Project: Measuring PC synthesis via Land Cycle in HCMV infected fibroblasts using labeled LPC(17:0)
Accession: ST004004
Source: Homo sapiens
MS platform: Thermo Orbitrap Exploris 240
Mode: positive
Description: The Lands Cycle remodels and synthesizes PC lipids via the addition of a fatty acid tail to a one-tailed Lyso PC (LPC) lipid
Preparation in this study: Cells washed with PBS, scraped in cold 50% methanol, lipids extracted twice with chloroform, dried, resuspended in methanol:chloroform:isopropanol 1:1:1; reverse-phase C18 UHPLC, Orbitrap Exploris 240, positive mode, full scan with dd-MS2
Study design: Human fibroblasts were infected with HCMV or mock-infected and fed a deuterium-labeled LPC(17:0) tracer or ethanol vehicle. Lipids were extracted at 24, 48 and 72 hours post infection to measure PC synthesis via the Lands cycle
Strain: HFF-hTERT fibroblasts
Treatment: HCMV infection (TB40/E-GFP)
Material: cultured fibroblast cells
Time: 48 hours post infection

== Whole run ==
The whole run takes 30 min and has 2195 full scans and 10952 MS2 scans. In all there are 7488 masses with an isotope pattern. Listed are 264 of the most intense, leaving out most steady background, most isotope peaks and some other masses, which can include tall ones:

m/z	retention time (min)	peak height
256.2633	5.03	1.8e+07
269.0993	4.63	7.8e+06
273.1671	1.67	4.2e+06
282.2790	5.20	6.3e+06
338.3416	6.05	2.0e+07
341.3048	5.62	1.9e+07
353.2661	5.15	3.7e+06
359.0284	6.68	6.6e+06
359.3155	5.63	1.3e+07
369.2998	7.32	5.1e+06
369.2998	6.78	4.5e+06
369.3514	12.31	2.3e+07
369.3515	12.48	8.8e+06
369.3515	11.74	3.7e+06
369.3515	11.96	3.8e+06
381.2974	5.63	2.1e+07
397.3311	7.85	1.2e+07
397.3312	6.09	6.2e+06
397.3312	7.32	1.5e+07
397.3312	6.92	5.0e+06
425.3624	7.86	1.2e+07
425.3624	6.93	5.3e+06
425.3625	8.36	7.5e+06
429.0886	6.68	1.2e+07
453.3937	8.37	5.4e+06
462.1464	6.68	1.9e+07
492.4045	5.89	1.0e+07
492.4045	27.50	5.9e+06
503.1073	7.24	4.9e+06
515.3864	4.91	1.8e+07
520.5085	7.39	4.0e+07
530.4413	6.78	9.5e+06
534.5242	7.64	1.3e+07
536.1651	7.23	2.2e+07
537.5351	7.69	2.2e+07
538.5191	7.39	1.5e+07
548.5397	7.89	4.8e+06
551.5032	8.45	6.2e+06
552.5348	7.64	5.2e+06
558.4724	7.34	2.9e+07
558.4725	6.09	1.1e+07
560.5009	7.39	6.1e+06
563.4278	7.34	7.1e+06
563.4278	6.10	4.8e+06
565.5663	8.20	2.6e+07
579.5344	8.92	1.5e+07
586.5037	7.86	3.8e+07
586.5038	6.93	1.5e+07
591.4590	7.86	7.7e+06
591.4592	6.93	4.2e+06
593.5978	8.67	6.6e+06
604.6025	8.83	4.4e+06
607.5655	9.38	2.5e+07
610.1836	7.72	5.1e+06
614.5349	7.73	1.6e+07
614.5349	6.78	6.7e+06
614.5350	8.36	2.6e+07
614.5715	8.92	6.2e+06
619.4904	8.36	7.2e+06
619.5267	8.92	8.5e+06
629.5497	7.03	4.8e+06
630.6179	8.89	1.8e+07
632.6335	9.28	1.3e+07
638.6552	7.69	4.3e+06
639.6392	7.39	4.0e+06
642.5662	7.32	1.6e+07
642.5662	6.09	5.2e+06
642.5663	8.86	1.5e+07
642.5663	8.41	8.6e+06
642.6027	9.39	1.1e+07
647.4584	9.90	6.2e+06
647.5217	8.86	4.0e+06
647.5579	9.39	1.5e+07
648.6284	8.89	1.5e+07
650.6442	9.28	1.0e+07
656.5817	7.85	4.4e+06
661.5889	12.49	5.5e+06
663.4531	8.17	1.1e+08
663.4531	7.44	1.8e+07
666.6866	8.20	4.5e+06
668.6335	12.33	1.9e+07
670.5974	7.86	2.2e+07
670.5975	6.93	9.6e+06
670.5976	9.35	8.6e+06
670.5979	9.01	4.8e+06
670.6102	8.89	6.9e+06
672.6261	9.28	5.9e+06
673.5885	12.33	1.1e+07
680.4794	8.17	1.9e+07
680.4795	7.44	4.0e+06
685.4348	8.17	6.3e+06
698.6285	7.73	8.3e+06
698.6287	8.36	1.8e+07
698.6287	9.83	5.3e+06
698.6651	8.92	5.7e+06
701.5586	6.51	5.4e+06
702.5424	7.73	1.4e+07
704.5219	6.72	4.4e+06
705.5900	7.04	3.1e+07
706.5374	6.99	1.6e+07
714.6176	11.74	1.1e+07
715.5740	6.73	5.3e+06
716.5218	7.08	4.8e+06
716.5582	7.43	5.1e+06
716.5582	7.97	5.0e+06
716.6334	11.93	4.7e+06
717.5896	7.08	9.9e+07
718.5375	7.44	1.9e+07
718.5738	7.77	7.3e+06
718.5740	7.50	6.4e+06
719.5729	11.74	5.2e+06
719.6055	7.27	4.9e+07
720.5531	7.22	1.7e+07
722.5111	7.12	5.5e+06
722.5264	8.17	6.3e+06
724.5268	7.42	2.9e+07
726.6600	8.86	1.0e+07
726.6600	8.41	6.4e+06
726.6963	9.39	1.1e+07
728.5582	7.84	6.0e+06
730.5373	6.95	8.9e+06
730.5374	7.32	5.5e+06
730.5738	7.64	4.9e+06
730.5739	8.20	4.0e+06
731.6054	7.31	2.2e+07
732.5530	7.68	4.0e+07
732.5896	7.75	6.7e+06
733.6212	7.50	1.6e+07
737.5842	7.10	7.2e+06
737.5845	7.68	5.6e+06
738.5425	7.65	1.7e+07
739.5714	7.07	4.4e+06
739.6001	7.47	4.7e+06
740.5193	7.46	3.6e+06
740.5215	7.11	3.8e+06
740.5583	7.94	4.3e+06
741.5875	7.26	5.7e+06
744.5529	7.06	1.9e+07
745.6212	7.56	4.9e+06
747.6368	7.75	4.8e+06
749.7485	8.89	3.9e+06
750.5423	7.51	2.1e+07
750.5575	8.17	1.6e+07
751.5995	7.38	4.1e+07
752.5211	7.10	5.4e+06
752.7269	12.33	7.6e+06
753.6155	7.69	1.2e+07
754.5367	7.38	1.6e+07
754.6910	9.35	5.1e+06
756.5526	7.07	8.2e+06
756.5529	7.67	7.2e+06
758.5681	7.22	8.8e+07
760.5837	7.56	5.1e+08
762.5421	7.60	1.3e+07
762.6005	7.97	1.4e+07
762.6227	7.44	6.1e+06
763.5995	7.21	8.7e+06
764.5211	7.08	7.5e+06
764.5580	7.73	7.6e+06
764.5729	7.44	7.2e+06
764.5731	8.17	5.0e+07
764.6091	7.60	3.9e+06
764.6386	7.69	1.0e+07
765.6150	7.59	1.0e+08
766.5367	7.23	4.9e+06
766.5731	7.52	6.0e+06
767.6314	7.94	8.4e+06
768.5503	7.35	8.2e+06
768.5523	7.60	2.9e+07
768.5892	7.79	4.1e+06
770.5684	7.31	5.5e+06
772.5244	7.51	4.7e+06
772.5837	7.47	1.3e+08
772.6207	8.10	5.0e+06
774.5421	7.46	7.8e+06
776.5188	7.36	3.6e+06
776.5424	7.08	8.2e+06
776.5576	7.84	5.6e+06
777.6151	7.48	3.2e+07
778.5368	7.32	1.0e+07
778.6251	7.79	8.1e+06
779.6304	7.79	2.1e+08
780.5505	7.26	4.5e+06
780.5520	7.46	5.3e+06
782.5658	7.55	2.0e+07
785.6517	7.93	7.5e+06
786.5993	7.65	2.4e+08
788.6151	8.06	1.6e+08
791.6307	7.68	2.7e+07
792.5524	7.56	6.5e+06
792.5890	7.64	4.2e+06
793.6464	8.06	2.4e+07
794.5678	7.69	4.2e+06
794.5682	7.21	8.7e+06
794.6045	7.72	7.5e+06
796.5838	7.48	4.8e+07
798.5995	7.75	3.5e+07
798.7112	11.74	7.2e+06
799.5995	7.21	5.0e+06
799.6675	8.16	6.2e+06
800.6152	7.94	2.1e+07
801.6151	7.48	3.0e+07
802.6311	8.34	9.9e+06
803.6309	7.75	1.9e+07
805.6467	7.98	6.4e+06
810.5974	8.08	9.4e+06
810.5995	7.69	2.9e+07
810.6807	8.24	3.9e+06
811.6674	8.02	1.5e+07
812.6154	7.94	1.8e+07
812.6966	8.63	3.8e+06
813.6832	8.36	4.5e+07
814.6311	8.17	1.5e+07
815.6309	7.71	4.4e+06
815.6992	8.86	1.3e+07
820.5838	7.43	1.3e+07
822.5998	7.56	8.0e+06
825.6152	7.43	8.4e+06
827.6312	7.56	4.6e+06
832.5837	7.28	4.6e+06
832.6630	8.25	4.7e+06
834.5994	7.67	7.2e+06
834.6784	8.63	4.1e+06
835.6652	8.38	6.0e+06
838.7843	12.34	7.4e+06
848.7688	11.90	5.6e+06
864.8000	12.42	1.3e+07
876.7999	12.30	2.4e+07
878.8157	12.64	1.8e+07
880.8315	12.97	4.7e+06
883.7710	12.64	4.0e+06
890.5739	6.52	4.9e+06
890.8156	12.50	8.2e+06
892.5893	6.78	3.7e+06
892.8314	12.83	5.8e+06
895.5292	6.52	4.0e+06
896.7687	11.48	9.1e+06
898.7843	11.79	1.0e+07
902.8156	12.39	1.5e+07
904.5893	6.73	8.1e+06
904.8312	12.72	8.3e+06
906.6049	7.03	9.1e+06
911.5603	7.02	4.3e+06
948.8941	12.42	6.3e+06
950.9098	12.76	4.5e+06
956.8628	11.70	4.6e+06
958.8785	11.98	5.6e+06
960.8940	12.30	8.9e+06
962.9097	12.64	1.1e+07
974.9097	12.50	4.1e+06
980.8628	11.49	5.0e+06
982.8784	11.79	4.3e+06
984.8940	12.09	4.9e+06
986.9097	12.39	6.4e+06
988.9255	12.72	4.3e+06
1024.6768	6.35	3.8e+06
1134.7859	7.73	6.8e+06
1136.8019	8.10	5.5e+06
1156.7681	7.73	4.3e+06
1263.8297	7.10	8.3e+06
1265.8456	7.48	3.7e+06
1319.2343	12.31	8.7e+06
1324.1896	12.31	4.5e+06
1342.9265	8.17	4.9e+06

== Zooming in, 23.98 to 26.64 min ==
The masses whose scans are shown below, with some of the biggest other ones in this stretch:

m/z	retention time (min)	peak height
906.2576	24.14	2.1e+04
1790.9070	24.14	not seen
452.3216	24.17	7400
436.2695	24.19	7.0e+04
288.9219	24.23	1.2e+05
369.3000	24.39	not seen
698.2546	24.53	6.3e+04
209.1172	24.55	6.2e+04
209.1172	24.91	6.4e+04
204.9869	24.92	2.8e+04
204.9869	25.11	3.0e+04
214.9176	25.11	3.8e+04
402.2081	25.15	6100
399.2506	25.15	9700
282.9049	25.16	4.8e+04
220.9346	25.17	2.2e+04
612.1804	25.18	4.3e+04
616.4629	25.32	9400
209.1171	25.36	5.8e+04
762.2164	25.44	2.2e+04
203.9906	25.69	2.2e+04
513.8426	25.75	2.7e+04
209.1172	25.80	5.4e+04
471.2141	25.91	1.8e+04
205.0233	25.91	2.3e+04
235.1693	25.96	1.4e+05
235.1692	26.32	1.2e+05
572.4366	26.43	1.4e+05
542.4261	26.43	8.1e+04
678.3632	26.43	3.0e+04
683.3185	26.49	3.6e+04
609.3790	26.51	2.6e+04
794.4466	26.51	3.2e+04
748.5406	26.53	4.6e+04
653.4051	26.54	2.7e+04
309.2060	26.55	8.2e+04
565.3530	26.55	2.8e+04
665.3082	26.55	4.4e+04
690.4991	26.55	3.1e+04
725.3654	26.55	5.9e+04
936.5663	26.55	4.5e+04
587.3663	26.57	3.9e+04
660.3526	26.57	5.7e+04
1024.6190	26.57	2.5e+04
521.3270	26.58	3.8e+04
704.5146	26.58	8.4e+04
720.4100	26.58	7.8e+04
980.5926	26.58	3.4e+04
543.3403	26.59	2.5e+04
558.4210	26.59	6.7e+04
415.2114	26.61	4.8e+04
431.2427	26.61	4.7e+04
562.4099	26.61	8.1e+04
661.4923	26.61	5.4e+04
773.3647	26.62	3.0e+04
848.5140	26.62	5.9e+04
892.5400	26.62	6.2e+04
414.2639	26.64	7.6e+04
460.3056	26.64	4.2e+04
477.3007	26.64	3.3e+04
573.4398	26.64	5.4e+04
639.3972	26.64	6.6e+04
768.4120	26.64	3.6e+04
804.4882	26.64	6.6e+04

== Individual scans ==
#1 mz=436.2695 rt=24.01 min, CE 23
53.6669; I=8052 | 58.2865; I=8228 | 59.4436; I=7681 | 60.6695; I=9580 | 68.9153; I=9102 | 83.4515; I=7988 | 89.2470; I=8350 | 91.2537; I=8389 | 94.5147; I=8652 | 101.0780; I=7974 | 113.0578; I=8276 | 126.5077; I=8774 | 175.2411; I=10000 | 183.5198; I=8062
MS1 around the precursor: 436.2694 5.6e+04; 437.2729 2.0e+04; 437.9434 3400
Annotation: Ion formula probably C24H38NO6+. Some main peaks are unassigned, so the spectrum may be mixed.

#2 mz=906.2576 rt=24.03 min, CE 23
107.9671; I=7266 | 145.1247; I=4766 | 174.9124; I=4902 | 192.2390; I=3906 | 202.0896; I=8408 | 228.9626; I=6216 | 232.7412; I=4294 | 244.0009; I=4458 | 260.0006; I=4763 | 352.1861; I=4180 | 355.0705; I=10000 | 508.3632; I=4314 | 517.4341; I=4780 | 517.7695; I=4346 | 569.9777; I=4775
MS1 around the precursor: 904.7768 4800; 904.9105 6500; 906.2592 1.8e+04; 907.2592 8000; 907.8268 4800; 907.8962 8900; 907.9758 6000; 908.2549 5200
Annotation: Likely siloxane background ion. A better scan would help confirm this.

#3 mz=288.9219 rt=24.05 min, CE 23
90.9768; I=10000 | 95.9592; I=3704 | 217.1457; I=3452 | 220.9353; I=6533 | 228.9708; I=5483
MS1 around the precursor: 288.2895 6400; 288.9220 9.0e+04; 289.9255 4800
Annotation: Likely inorganic or metal-containing ion.

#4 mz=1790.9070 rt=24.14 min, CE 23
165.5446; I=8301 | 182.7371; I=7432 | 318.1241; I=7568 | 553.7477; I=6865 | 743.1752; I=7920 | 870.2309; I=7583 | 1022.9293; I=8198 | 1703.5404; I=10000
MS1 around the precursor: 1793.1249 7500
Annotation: Ion formula probably C86H137N13NaO20S3+. Another ion of the same compound would help confirm this. Some main peaks are unassigned, so the spectrum may be mixed.

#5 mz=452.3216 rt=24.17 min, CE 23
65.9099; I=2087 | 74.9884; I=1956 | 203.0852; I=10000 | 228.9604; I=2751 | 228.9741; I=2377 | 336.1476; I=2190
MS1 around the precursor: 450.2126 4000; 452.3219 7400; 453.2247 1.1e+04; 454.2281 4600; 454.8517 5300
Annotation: Ranked ion formulas (unconfirmed): C22H46NO8+ 0.09.

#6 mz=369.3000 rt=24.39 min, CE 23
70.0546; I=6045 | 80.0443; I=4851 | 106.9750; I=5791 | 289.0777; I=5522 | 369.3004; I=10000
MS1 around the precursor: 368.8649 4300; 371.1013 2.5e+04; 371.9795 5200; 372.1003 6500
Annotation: Ion formula probably C22H41O4+. Some main peaks are unassigned, so the spectrum may be mixed.

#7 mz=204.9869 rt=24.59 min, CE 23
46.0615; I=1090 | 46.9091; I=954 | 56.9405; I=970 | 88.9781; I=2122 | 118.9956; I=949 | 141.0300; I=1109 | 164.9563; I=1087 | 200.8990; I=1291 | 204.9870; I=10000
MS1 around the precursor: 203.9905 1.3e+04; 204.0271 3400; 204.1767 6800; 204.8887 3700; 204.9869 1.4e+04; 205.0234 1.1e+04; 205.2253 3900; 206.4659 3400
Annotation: Likely inorganic or metal-containing ion. The spectrum may be mixed.

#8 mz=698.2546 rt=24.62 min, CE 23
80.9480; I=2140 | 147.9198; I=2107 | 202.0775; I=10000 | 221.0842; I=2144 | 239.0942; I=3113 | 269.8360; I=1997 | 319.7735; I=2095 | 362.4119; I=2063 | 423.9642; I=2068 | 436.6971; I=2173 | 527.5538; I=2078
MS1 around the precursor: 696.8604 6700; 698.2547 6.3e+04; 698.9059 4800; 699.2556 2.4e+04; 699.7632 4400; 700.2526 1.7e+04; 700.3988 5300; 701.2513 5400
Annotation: Ranked ion formulas (unconfirmed): C38H43ClFKN3O4+ 0.15.

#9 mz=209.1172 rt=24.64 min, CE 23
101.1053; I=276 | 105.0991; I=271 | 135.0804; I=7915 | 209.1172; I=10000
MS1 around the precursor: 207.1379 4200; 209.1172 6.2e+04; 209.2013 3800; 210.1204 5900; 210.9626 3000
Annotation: Composition C12H17O3+; not identified further.
Fragment ions: 209.1172 C12H17O3+ precursor; 135.0804 C9H11O+ loss of C3H6O2

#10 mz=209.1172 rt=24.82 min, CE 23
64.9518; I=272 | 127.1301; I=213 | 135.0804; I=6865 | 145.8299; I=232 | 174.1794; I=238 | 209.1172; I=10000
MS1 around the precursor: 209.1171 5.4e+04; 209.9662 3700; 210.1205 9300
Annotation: Composition C12H17O3+; not identified further.
Candidates for C12H16O3 [M+H]+, with the chance of each: ethyl 2-(4-methoxyphenyl)propanoate, CCOC(=O)C(C)c1ccc(OC)cc1 (15%); not listed (85%)
Fragment ions: 209.1172 C12H17O3+ precursor; 135.0804 C9H11O+ loss of C3H6O2

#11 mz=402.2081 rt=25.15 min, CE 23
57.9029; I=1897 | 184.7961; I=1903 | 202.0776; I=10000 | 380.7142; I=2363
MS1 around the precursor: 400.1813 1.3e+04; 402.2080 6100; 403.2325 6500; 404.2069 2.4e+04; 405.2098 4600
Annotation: Ion formula probably C24H25FN5+.
Candidates for C24H24FN5 [M+H]+, with the chance of each: CCc1nc2ccccc2n1C1CCN(c2ccc(-c3ccc(F)cc3)nn2)CC1 (10%); not listed (90%)
Fragment ions: 202.0776 C11H9FN3+

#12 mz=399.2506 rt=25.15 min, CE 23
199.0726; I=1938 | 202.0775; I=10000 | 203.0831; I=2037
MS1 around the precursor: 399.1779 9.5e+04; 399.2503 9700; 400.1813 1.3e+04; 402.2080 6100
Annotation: [M+H]+ of C18H39O7P, probably Tri(butoxyethyl)phosphate, CCCCOCCOP(=O)(OCCOCCCC)OCCOCCCC. The spectrum may be mixed.

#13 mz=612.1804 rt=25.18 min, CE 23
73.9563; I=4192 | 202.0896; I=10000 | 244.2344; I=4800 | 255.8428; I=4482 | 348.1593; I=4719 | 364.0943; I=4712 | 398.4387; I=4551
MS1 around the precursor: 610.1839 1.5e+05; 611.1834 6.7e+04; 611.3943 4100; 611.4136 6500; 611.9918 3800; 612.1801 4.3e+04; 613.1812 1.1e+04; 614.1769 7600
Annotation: Likely formula C28H32F3N3O5S2 ([M+H]+, ion C28H33F3N3O5S2+).
Candidates for C28H32F3N3O5S2 [M+H]+, with the chance of each: CC(C)N1CC(CO)C(CN(C)Cc2ccc(C(F)(F)F)cc2)Oc2ccc(NS(=O)(=O)c3cccs3)cc2C1=O (in silico) (12%); CC1CN(C(C)CO)C(=O)c2cc(NS(=O)(=O)c3cccs3)ccc2OC1CN(C)Cc1ccc(C(F)(F)F)cc1 (4%); not listed (84%)
Fragment ions: 202.0896 C9H16NO2S+

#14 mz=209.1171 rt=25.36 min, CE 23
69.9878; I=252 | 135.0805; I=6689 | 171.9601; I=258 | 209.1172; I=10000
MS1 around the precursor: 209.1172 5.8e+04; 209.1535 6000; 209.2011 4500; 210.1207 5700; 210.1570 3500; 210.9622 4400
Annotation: Composition C12H17O3+; not identified further.
Candidates for C12H16O3 [M+H]+, with the chance of each: ethyl 2-(4-methoxyphenyl)propanoate, CCOC(=O)C(C)c1ccc(OC)cc1 (10%); not listed (90%)
Fragment ions: 209.1172 C12H17O3+ precursor; 135.0805 C9H11O+ loss of C3H6O2

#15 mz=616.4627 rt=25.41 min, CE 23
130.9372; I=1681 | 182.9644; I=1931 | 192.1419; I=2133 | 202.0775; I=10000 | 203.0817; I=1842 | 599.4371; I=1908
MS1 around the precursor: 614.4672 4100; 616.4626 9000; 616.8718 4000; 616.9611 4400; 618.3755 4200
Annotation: Ranked ion formulas (unconfirmed): C33H67N3O3PS+ 0.12. Mass differences fit NH3 to 599.4371.

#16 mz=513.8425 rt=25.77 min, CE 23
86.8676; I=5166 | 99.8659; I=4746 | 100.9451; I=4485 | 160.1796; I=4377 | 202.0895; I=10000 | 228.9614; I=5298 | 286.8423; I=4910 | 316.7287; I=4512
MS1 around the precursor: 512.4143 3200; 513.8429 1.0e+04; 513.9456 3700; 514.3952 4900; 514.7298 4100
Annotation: Likely inorganic or metal-containing ion.

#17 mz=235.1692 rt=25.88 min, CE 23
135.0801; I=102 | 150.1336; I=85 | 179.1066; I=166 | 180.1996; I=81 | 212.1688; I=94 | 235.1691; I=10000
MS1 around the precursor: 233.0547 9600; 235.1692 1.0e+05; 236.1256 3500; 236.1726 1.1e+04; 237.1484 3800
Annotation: Composition C15H23O2+; not identified further.
Fragment ions: 235.1691 C15H23O2+ precursor; 179.1066 C11H15O2+ loss of C4H8; 135.0801 C9H11O+

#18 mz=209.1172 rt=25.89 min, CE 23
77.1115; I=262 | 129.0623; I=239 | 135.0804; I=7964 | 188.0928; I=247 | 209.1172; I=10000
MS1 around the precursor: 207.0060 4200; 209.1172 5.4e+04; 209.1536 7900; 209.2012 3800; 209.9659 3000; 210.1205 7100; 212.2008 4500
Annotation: Composition C12H17O3+; not identified further.
Fragment ions: 209.1172 C12H17O3+ precursor; 135.0804 C9H11O+ loss of C3H6O2

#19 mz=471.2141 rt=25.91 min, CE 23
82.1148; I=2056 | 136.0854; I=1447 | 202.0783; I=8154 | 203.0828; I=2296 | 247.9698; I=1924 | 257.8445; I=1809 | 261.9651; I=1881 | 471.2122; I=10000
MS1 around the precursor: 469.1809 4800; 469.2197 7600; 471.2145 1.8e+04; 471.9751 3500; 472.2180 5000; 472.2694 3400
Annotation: Unknown.

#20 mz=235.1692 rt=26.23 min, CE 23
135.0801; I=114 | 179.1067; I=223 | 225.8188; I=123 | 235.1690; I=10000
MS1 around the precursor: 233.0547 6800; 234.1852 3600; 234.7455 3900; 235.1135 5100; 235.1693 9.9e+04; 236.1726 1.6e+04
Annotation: Composition C15H23O2+; not identified further.
Fragment ions: 235.1690 C15H23O2+ precursor; 179.1067 C11H15O2+ loss of C4H8; 135.0801 C9H11O+

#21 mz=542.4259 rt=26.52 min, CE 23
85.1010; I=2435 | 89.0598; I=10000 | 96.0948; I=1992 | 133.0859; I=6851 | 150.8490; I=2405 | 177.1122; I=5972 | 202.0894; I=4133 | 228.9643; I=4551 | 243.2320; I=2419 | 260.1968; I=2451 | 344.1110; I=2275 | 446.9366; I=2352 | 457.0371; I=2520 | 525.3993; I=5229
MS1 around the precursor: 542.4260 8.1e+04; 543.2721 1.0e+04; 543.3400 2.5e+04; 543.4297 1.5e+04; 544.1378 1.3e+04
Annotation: Likely formula C27H56O9 ([M+NH4]+, ion C27H60NO9+). Likely class: Organooxygen compounds.
Candidates for C27H56O9 [M+NH4]+, with the chance of each: CCCCCCCCCCCOCCOCCOCCOCCOCCOCCOCCOCCO (34%); not listed (66%)
Fragment ions: 525.3993 C27H57O9+ loss of NH3; 243.2320 C15H31O2+; 177.1122 C8H17O4+; 133.0859 C6H13O3+; 89.0598 C4H9O2+; 85.1010 C6H13+

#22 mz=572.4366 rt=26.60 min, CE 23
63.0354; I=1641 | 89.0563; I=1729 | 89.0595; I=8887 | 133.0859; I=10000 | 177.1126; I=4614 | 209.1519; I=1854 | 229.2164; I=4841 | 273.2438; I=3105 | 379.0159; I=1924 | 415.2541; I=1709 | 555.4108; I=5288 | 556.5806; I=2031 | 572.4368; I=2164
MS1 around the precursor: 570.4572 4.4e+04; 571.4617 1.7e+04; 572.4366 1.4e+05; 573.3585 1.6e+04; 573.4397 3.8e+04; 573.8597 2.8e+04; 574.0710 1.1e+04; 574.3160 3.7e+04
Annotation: Likely formula C28H58O10 ([M+NH4]+, ion C28H62NO10+). Likely class: Organooxygen compounds.
Candidates for C28H58O10 [M+NH4]+, with the chance of each: CCCCCCCCCCOCCOCCOCCOCCOCCOCCOCCOCCOCCO (55%); CC(C)CCCCCCCOCCOCCOCCOCCOCCOCCOCCOCCOCCO (4%); not listed (41%)
Fragment ions: 572.4368 C28H62NO10+ precursor; 555.4108 C28H59O10+ loss of NH3; 415.2541 C18H39O10+; 229.2164 C14H29O2+; 177.1126 C8H17O4+; 133.0859 C6H13O3+; 89.0595 C4H9O2+

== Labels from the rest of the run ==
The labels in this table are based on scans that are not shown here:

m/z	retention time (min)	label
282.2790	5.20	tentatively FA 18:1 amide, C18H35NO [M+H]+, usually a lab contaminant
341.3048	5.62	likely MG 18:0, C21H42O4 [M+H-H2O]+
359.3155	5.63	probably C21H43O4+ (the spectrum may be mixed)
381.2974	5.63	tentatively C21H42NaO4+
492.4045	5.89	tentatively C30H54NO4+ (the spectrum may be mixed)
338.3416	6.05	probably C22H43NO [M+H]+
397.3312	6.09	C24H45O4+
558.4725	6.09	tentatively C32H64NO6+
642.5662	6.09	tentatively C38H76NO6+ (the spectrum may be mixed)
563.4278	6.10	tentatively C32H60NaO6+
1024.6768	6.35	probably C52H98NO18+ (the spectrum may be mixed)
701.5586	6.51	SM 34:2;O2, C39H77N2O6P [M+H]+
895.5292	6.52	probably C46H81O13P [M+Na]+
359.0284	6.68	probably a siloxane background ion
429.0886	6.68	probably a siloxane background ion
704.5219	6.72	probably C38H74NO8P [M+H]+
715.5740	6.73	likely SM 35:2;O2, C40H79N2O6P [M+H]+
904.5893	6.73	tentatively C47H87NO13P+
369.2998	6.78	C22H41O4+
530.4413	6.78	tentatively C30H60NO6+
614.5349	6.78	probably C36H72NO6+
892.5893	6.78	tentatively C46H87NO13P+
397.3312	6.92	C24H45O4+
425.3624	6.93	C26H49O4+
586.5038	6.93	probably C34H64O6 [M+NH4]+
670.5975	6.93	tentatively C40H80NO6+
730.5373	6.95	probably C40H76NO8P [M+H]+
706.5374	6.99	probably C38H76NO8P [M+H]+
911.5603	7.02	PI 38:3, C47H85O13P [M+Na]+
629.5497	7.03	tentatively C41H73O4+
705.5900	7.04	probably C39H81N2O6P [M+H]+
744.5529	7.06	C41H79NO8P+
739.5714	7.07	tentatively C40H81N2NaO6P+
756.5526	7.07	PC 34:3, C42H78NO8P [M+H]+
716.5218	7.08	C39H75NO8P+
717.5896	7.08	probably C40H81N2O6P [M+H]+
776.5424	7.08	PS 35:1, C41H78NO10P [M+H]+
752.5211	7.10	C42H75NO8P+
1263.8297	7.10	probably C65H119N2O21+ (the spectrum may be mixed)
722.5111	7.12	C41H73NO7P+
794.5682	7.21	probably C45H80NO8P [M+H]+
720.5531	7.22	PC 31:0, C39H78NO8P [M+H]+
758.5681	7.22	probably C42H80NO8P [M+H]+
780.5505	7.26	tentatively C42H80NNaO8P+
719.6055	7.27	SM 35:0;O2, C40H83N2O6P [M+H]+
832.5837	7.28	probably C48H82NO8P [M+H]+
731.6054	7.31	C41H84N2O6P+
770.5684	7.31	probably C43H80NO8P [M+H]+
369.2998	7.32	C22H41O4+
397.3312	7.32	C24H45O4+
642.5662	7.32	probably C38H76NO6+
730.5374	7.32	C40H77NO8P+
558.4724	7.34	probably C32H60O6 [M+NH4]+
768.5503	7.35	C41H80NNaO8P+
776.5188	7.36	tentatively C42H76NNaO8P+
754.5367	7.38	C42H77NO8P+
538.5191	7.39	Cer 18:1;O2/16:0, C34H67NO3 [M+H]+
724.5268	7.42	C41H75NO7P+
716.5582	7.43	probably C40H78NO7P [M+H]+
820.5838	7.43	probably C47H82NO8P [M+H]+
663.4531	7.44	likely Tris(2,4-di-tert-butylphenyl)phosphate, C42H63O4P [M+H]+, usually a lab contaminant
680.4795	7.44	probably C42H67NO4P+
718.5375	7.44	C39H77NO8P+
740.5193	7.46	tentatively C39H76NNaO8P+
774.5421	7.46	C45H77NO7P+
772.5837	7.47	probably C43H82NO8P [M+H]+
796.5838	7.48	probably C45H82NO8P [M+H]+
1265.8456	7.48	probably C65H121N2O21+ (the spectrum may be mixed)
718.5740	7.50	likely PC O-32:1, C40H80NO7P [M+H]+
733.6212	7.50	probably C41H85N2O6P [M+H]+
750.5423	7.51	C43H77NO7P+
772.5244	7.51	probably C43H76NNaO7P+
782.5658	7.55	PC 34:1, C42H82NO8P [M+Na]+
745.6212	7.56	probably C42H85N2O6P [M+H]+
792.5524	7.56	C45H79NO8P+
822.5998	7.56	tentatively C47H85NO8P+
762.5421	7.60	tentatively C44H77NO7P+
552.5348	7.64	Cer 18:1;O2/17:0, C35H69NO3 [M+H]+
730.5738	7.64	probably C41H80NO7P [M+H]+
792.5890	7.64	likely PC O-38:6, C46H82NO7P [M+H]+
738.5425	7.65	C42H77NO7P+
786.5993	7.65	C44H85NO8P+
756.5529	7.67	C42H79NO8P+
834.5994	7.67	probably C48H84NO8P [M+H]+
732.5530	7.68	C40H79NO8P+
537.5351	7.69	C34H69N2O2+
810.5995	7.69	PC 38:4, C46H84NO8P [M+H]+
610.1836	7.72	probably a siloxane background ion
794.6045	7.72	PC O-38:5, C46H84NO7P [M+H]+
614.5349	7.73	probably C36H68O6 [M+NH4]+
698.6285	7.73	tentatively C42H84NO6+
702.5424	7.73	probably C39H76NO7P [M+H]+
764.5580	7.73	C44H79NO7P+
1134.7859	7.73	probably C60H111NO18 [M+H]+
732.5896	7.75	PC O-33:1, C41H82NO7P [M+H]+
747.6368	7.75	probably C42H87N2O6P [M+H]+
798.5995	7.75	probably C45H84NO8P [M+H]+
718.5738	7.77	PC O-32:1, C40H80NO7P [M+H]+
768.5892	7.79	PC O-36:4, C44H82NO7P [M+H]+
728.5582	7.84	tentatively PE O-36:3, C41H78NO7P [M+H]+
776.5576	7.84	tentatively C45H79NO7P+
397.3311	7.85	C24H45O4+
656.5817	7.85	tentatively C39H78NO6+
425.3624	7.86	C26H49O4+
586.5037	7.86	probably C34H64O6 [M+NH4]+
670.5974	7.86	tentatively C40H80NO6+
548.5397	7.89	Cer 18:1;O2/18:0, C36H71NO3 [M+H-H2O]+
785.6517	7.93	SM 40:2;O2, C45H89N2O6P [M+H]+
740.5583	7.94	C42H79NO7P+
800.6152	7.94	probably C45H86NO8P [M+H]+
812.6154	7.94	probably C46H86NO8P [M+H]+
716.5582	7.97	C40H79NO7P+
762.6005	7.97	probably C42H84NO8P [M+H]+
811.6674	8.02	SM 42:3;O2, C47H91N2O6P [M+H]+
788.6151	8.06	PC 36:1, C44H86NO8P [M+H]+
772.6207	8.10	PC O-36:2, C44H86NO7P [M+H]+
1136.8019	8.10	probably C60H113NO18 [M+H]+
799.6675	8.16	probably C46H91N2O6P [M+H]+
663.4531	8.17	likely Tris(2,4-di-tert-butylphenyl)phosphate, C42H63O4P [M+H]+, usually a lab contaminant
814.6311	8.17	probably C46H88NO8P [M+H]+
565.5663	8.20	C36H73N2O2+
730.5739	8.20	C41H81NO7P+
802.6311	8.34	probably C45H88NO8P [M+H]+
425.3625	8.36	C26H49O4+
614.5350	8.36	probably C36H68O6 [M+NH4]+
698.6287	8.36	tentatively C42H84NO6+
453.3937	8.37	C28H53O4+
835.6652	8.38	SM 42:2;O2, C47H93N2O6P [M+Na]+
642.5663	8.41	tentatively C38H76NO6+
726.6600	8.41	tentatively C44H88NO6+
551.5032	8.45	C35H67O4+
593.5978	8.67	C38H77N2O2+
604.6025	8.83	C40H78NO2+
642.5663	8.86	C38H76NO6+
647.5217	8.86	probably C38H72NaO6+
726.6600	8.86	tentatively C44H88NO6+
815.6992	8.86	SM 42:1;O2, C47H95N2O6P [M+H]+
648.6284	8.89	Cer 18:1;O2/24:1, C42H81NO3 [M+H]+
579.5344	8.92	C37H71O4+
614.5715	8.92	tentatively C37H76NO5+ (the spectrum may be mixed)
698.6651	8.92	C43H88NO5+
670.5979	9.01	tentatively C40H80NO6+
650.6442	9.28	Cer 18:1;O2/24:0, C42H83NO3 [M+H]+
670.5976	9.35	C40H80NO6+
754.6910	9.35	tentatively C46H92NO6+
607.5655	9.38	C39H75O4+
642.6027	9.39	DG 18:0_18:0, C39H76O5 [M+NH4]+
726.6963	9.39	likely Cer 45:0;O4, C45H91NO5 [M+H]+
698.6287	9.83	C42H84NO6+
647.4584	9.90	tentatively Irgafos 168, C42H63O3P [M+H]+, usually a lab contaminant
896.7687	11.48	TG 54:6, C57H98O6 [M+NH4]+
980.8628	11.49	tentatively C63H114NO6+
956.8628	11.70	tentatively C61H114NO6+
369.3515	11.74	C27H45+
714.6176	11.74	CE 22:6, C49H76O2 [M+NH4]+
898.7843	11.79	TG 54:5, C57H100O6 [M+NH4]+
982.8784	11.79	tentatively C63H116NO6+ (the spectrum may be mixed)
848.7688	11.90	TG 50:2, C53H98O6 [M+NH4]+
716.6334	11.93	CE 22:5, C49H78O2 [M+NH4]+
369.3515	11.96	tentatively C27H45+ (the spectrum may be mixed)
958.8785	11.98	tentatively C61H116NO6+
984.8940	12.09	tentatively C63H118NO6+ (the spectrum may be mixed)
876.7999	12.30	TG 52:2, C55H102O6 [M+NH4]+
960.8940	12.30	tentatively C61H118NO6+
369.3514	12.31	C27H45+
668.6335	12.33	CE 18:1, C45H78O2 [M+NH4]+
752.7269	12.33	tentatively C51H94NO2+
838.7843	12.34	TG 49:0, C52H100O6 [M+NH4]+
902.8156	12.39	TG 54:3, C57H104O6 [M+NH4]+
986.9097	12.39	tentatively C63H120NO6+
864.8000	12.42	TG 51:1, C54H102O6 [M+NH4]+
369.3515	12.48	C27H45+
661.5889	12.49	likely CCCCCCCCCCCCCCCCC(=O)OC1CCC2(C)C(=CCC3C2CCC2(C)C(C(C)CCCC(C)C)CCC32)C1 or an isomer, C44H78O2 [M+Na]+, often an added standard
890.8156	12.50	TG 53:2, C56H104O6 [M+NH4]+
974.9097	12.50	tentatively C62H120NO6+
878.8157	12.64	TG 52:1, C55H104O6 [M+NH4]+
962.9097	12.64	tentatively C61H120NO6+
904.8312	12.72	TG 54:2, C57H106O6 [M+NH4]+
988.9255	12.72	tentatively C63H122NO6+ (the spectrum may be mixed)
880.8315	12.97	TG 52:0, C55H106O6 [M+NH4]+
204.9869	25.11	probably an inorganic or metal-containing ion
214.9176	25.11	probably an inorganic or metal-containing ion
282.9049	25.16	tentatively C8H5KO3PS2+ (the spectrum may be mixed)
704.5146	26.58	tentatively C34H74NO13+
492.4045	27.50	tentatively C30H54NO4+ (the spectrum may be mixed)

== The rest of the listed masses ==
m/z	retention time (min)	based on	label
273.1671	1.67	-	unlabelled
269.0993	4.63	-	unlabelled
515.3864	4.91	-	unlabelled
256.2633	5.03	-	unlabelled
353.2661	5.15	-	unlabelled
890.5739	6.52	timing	probably [M+NH4]+ of the molecule that gives 895.5292 (C46H81O13P)
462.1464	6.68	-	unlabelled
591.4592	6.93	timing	probably [M+Na]+ of the molecule that gives 586.5038 (C34H64O6)
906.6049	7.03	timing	probably [M+NH4]+ of the molecule that gives 911.5603 (PI 38:3)
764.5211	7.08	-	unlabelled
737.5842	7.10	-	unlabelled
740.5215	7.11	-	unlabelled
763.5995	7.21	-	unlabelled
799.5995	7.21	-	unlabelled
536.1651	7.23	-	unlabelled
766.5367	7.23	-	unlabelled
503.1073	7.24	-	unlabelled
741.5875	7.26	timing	probably [M+Na]+ of the molecule that gives 719.6055 (SM 35:0;O2)
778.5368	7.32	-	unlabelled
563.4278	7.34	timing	probably [M+Na]+ of the molecule that gives 558.4724 (C32H60O6)
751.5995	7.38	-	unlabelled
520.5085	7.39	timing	probably [M+H-H2O]+ of the molecule that gives 538.5191 (Cer 18:1;O2/16:0)
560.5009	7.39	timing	probably [M+Na]+ of the molecule that gives 538.5191 (Cer 18:1;O2/16:0)
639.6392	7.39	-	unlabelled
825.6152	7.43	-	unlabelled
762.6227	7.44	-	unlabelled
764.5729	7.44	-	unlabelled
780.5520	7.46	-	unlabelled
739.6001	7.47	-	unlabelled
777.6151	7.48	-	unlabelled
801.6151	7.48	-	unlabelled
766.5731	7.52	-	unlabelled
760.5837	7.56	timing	probably [M+H]+ of the molecule that gives 782.5658 (PC 34:1)
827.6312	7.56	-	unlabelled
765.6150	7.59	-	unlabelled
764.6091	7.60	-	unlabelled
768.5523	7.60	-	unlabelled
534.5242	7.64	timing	probably [M+H-H2O]+ of the molecule that gives 552.5348 (Cer 18:1;O2/17:0)
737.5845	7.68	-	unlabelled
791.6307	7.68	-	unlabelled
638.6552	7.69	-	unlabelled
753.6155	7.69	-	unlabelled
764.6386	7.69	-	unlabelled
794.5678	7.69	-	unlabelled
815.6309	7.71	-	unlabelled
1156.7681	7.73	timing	probably [M+Na]+ of the molecule that gives 1134.7859 (C60H111NO18)
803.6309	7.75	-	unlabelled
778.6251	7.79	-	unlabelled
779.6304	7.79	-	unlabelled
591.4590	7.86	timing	probably [M+Na]+ of the molecule that gives 586.5037 (C34H64O6)
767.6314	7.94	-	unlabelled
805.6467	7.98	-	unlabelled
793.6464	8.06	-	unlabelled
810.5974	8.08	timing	probably [M+Na]+ of the molecule that gives 788.6151 (PC 36:1)
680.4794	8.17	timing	probably [M+NH4]+ of the molecule that gives 663.4531 (likely Tris(2,4-di-tert-butylphenyl)phosphate), usually a lab contaminant
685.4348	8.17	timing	probably [M+Na]+ of the molecule that gives 663.4531 (likely Tris(2,4-di-tert-butylphenyl)phosphate), usually a lab contaminant
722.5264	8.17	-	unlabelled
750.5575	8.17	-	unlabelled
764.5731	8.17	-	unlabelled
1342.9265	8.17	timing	probably [2M+NH4]+ of the molecule that gives 663.4531 (likely Tris(2,4-di-tert-butylphenyl)phosphate), usually a lab contaminant
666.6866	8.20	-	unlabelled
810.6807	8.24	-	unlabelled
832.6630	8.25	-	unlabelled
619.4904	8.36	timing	probably [M+Na]+ of the molecule that gives 614.5350 (C36H68O6)
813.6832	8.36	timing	probably [M+H]+ of the molecule that gives 835.6652 (SM 42:2;O2)
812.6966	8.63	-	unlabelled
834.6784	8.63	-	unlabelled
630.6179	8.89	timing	probably [M+H-H2O]+ of the molecule that gives 648.6284 (Cer 18:1;O2/24:1)
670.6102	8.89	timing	probably [M+Na]+ of the molecule that gives 648.6284 (Cer 18:1;O2/24:1)
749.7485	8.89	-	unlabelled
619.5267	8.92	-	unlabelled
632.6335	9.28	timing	probably [M+H-H2O]+ of the molecule that gives 650.6442 (Cer 18:1;O2/24:0)
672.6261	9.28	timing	probably [M+Na]+ of the molecule that gives 650.6442 (Cer 18:1;O2/24:0)
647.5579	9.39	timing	probably [M+Na]+ of the molecule that gives 642.6027 (DG 18:0_18:0)
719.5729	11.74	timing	probably [M+Na]+ of the molecule that gives 714.6176 (CE 22:6)
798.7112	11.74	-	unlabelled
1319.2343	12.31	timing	probably [2M+NH4]+ of the molecule that gives 668.6335 (CE 18:1)
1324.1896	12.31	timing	probably [2M+Na]+ of the molecule that gives 668.6335 (CE 18:1)
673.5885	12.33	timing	probably [M+Na]+ of the molecule that gives 668.6335 (CE 18:1)
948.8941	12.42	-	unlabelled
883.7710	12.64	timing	probably [M+Na]+ of the molecule that gives 878.8157 (TG 52:1)
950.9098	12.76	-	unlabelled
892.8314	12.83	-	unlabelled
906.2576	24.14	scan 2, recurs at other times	probably a siloxane background ion (perhaps background, or a peak's tail)
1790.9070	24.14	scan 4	tentatively C86H137N13NaO20S3+ (the spectrum may be mixed) (not in the survey scan, so doubtful)
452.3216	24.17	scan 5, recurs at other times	unlabelled (perhaps background, or a peak's tail)
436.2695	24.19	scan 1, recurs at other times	tentatively C24H38NO6+ (the spectrum may be mixed) (perhaps background, or a peak's tail)
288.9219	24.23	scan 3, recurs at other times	probably an inorganic or metal-containing ion (perhaps background, or a peak's tail)
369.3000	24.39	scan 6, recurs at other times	tentatively C22H41O4+ (the spectrum may be mixed) (not in the survey scan, so doubtful) (perhaps background, or a peak's tail)
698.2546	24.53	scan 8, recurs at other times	unlabelled (perhaps background, or a peak's tail)
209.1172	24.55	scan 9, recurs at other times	C12H17O3+ (perhaps background, or a peak's tail)
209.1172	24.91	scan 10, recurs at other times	C12H17O3+ (perhaps background, or a peak's tail)
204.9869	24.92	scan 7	probably an inorganic or metal-containing ion
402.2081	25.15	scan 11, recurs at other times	tentatively C24H25FN5+ (perhaps background, or a peak's tail)
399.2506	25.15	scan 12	likely Tri(butoxyethyl)phosphate, C18H39O7P [M+H]+ (the spectrum may be mixed), usually a lab contaminant
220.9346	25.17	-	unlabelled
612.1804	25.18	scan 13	probably C28H32F3N3O5S2 [M+H]+
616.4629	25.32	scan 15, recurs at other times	unlabelled (perhaps background, or a peak's tail)
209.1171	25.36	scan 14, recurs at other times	C12H17O3+ (perhaps background, or a peak's tail)
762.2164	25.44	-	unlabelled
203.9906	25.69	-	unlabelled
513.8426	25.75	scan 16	probably an inorganic or metal-containing ion
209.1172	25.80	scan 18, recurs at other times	C12H17O3+ (perhaps background, or a peak's tail)
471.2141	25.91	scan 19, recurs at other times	unlabelled (perhaps background, or a peak's tail)
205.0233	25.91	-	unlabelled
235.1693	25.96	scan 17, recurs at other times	C15H23O2+ (perhaps background, or a peak's tail)
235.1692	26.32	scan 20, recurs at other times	C15H23O2+ (perhaps background, or a peak's tail)
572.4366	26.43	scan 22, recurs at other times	probably C28H58O10 [M+NH4]+ (perhaps background, or a peak's tail)
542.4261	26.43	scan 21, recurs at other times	probably C27H56O9 [M+NH4]+ (perhaps background, or a peak's tail)
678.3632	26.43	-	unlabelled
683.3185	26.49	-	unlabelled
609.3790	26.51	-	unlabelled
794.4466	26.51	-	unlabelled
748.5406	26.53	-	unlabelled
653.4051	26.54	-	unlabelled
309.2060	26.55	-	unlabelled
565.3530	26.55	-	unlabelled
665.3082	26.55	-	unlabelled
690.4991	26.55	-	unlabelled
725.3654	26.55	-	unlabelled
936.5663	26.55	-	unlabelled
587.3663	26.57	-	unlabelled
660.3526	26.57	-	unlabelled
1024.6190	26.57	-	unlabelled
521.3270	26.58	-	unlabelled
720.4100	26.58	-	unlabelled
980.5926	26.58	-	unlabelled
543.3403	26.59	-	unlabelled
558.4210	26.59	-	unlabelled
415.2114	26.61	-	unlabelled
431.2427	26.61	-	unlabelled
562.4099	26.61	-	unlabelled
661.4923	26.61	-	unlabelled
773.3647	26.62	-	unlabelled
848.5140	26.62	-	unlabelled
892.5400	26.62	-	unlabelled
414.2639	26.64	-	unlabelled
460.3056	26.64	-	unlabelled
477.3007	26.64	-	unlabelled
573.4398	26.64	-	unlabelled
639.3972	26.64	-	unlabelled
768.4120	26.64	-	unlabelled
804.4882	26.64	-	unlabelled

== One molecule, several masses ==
- At 6.52 min, 2 masses probably come from one molecule, C46H81O13P: 895.5292 [M+Na]+ and 890.5739 [M+NH4]+.
- At 6.93 min, 2 masses probably come from one molecule, C34H64O6: 586.5038 [M+NH4]+ and 591.4592 [M+Na]+.
- At 7.02 min, 2 masses probably come from one molecule, PI 38:3 (C47H85O13P): 911.5603 [M+Na]+ and 906.6049 [M+NH4]+.
- At 7.27 min, 2 masses probably come from one molecule, SM 35:0;O2 (C40H83N2O6P): 719.6055 [M+H]+ and 741.5875 [M+Na]+.
- At 7.34 min, 2 masses probably come from one molecule, C32H60O6: 558.4724 [M+NH4]+ and 563.4278 [M+Na]+.
- At 7.39 min, 3 masses probably come from one molecule, Cer 18:1;O2/16:0 (C34H67NO3): 538.5191 [M+H]+, 560.5009 [M+Na]+ and 520.5085 [M+H-H2O]+.
- At 7.55 min, 2 masses probably come from one molecule, PC 34:1 (C42H82NO8P): 782.5658 [M+Na]+ and 760.5837 [M+H]+.
- At 7.64 min, 2 masses probably come from one molecule, Cer 18:1;O2/17:0 (C35H69NO3): 552.5348 [M+H]+ and 534.5242 [M+H-H2O]+.
- At 7.73 min, 2 masses probably come from one molecule, C60H111NO18: 1134.7859 [M+H]+ and 1156.7681 [M+Na]+.
- At 7.86 min, 2 masses probably come from one molecule, C34H64O6: 586.5037 [M+NH4]+ and 591.4590 [M+Na]+.
- At 8.06 min, 2 masses probably come from one molecule, PC 36:1 (C44H86NO8P): 788.6151 [M+H]+ and 810.5974 [M+Na]+.
- At 8.17 min, 4 masses probably come from one molecule, likely Tris(2,4-di-tert-butylphenyl)phosphate (C42H63O4P), usually a lab contaminant: 663.4531 [M+H]+, 685.4348 [M+Na]+, 680.4794 [M+NH4]+ and 1342.9265 [2M+NH4]+.
- At 8.36 min, 2 masses probably come from one molecule, C36H68O6: 614.5350 [M+NH4]+ and 619.4904 [M+Na]+.
- At 8.38 min, 2 masses probably come from one molecule, SM 42:2;O2 (C47H93N2O6P): 835.6652 [M+Na]+ and 813.6832 [M+H]+.
- At 8.89 min, 3 masses probably come from one molecule, Cer 18:1;O2/24:1 (C42H81NO3): 648.6284 [M+H]+, 670.6102 [M+Na]+ and 630.6179 [M+H-H2O]+.
- At 9.28 min, 3 masses probably come from one molecule, Cer 18:1;O2/24:0 (C42H83NO3): 650.6442 [M+H]+, 672.6261 [M+Na]+ and 632.6335 [M+H-H2O]+.
- At 9.39 min, 2 masses probably come from one molecule, DG 18:0_18:0 (C39H76O5): 642.6027 [M+NH4]+ and 647.5579 [M+Na]+.
- At 11.74 min, 2 masses probably come from one molecule, CE 22:6 (C49H76O2): 714.6176 [M+NH4]+ and 719.5729 [M+Na]+.
- At 12.33 min, 4 masses probably come from one molecule, CE 18:1 (C45H78O2): 668.6335 [M+NH4]+, 673.5885 [M+Na]+, 1324.1896 [2M+Na]+ and 1319.2343 [2M+NH4]+.
- At 12.64 min, 2 masses probably come from one molecule, TG 52:1 (C55H104O6): 878.8157 [M+NH4]+ and 883.7710 [M+Na]+.